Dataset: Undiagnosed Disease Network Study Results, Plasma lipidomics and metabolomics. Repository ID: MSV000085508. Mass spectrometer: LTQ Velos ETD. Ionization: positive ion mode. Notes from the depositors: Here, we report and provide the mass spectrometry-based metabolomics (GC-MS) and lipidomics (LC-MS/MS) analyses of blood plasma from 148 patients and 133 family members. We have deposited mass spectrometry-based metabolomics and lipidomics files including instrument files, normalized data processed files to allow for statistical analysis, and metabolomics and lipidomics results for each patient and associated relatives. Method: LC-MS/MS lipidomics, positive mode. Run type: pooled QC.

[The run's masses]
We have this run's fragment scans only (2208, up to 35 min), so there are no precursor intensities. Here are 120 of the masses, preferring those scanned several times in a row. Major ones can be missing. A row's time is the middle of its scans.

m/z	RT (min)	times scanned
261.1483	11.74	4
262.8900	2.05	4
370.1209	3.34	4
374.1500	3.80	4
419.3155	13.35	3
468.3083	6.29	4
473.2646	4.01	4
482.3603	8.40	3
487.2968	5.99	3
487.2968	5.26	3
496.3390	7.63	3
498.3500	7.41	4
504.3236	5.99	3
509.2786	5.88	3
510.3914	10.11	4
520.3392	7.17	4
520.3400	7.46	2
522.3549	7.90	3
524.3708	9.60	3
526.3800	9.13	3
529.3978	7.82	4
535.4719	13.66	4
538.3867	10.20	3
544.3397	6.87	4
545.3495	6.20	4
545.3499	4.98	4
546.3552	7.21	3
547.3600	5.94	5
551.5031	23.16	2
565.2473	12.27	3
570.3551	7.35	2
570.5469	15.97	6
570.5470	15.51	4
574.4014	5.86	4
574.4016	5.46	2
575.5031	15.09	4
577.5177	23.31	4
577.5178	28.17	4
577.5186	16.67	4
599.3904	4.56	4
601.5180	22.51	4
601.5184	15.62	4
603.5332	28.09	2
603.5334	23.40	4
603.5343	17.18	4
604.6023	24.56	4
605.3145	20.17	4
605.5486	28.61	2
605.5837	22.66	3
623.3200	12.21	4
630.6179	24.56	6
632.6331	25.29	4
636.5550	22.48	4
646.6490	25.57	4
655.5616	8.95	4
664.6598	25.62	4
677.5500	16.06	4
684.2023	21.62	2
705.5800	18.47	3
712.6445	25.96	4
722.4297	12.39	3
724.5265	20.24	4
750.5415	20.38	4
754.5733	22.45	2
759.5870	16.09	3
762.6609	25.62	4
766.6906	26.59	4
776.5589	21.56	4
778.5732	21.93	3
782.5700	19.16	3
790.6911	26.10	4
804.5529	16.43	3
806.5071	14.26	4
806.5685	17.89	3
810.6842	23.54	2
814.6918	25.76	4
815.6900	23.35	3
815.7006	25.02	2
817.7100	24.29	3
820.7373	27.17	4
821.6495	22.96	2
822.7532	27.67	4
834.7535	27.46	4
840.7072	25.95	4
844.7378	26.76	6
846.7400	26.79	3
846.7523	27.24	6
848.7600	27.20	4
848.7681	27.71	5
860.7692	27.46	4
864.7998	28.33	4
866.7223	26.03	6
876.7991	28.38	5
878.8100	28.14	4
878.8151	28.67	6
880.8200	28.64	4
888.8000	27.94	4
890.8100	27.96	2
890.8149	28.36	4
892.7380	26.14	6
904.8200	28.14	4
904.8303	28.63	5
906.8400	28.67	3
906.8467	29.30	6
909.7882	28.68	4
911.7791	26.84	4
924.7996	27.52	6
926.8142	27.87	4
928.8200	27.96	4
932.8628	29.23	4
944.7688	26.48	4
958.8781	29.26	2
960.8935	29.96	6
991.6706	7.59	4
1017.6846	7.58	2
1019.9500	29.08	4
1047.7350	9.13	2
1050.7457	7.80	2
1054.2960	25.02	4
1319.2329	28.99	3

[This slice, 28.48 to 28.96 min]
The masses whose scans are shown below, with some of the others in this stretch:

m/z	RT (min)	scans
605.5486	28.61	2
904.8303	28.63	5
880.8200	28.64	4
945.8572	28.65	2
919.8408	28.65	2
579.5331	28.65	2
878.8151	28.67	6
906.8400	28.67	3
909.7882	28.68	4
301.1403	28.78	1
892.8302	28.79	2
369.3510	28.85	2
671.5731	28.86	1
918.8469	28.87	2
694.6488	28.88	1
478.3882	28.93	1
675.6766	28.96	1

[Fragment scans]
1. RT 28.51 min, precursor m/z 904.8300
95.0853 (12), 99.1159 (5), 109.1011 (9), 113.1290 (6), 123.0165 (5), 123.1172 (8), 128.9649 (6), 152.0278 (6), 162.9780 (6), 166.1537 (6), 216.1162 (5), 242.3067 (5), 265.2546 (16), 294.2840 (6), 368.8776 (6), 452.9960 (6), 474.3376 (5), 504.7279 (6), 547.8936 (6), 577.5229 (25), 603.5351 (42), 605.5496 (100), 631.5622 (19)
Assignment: Lipid: TG 54:2 (C57H106O6, [M+NH4]+).
Fragment ions: m/z 605.5496 C39H73O4+ | m/z 603.5351 C39H71O4+ | m/z 123.1172 C9H15+ | m/z 109.1011 C8H13+ | m/z 99.1159 C7H15+ | m/z 95.0853 C7H11+

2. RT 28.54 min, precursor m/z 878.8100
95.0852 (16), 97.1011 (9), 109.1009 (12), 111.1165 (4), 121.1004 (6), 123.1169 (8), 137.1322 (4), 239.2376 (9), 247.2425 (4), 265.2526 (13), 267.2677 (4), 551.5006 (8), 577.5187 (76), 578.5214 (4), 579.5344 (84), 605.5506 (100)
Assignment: Tentative composition C55H106NO6+. What was isolated is the M+2 isotope of that ion. (p = 0.60)

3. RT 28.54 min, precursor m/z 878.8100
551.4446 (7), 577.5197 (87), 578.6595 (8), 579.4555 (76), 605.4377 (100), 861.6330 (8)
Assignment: Tentative composition C55H106NO6+. What was isolated is the M+2 isotope of that ion.

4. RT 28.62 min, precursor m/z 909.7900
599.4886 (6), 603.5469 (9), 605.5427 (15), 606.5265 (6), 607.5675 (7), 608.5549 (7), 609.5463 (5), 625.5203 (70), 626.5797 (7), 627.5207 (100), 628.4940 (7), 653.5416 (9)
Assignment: Appears at about the same time as scan 1, and together they fit one molecule, C57H106O6, as [M+NH4]+ there and [M+Na]+ here. The ion is then C57H106NaO6+.

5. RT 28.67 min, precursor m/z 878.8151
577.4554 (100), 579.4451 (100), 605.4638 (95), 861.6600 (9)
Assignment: Tentative composition C55H108NO6+. Some main peaks are unassigned, so the spectrum may be mixed.

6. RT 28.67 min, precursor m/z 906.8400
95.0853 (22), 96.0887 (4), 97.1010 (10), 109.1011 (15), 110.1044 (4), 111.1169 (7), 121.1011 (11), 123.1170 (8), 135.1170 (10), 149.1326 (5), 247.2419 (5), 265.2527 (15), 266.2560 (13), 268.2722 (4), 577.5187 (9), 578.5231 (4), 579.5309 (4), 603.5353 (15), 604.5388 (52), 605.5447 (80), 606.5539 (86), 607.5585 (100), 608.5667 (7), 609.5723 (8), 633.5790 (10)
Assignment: Ion formula C57H110NO6+; adduct and structure open. What was isolated is the M+2 isotope of that ion.

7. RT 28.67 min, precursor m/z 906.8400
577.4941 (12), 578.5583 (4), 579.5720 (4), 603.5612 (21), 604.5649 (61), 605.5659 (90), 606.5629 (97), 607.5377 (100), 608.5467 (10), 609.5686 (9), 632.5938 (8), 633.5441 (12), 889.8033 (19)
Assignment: Ion formula C57H110NO6+; adduct and structure open. What was isolated is the M+2 isotope of that ion.

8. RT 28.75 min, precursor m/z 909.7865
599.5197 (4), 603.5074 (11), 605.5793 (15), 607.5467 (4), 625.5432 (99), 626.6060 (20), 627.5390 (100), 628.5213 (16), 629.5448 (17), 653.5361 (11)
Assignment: This mass peaks at the same time as that of scan 1, and together they fit one molecule, C57H106O6, as [M+NH4]+ there and [M+Na]+ here. So this ion is probably C57H106NaO6+.

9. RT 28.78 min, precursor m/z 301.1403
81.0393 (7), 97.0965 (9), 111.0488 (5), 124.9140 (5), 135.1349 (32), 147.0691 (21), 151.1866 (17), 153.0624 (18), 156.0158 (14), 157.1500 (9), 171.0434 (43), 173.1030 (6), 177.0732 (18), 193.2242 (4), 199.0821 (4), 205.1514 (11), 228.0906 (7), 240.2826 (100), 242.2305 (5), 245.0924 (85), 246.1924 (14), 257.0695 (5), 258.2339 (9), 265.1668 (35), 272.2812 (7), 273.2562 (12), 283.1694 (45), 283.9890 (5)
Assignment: Tentative composition C16H22NaO4+. A better scan would help confirm this. Some main peaks are unassigned, so the spectrum may be mixed.

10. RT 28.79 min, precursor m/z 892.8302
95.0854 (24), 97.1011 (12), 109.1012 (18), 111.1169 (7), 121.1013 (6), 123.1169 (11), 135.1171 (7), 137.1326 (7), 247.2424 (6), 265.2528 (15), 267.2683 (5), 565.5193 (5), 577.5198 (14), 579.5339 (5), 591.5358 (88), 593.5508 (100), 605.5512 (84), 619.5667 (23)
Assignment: Level 3: TG 53:1 | C56H106O6 | [M+NH4]+.
Fragment ions: m/z 619.5667 C40H75O4+ | m/z 605.5512 C39H73O4+ | m/z 593.5508 C38H73O4+ | m/z 591.5358 C38H71O4+ | m/z 579.5339 C37H71O4+ | m/z 577.5198 C37H69O4+ | m/z 565.5193 C36H69O4+ | m/z 267.2683 C18H35O+ | m/z 265.2528 C18H33O+ | m/z 247.2424 C18H31+ | m/z 137.1326 C10H17+ | m/z 135.1171 C10H15+ | m/z 123.1169 C9H15+ | m/z 121.1013 C9H13+ | m/z 111.1169 C8H15+ | m/z 109.1012 C8H13+ | m/z 97.1011 C7H13+ | m/z 95.0854 C7H11+

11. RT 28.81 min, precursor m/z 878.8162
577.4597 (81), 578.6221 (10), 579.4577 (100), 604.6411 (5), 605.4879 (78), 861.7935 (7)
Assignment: Tentative composition C55H108NO6+. Some main peaks are unassigned, so the spectrum may be mixed.

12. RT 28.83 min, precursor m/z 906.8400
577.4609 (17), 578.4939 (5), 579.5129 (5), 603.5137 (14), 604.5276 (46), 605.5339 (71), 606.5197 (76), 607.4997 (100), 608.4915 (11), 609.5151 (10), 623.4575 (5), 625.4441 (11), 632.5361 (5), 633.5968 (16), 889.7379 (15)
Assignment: Tentative composition C57H110NO6+. What was isolated is the M+2 isotope of that ion.

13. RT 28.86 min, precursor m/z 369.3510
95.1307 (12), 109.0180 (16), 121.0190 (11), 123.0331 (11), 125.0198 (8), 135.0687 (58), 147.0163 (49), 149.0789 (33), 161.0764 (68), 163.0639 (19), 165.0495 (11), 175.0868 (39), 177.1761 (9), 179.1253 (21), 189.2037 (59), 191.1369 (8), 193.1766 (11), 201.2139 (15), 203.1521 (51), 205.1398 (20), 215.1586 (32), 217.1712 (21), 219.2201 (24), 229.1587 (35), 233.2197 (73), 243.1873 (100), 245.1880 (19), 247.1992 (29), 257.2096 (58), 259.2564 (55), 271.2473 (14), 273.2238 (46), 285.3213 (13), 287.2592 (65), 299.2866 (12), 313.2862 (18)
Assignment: Ion formula C27H45+; adduct and structure open. A better scan would help confirm this. Some main peaks are unassigned, so the spectrum may be mixed.

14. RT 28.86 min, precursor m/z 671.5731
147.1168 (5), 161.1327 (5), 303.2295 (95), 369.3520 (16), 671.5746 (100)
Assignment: Tentatively the lipid CE 18:2 (C45H76O2, [M+Na]+). (p = 0.58).
Fragment ions: m/z 671.5746 C45H76NaO2+ precursor | m/z 369.3520 C27H45+ | m/z 303.2295 C18H32NaO2+ | m/z 161.1327 C12H17+ | m/z 147.1168 C11H15+

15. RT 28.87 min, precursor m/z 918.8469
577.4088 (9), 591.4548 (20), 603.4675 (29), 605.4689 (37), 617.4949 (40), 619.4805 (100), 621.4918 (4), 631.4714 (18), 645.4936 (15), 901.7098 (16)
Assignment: Tentative composition C58H112NO6+. Some main peaks are unassigned, so the spectrum may be mixed.

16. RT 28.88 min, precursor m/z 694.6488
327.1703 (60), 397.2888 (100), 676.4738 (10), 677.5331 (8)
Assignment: Tentative composition C47H84NO2+. A better scan would help confirm this. Some main peaks are unassigned, so the spectrum may be mixed.

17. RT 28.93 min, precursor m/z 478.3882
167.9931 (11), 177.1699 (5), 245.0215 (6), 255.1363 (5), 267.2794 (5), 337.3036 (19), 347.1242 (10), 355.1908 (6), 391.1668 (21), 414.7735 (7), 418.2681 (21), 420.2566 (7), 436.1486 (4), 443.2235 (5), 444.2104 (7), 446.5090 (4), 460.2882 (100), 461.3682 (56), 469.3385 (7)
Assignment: Tentative composition C29H52NO4+. A better scan would help confirm this. Some main peaks are unassigned, so the spectrum may be mixed.

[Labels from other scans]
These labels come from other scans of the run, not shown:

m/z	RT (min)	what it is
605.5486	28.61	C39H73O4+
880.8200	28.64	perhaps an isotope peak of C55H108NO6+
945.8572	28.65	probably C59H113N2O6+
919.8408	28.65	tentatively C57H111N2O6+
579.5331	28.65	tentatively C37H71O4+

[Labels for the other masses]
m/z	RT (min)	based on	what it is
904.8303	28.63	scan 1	TG 54:2, C57H106O6 [M+NH4]+
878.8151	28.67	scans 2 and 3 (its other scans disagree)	perhaps an isotope peak of C55H106NO6+
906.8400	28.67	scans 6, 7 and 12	perhaps an isotope peak of C57H110NO6+
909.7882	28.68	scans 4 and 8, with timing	probably [M+Na]+ of the molecule that gives 904.8303 (TG 54:2)
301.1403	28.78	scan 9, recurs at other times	tentatively C16H22NaO4+ (the spectrum may be mixed) (perhaps background, or a peak's tail)
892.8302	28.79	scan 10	TG 53:1, C56H106O6 [M+NH4]+
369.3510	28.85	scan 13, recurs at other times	probably C27H45+ (the spectrum may be mixed) (perhaps background, or a peak's tail)
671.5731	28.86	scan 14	tentatively CE 18:2, C45H76O2 [M+Na]+
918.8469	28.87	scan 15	tentatively C58H112NO6+ (the spectrum may be mixed)
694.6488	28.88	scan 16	tentatively C47H84NO2+ (the spectrum may be mixed)
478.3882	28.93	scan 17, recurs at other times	tentatively C29H52NO4+ (the spectrum may be mixed) (perhaps background, or a peak's tail)
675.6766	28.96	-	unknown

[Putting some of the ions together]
- At 28.63 min, 2 masses probably come from one molecule, TG 54:2 (C57H106O6): 904.8303 [M+NH4]+ and 909.7882 [M+Na]+.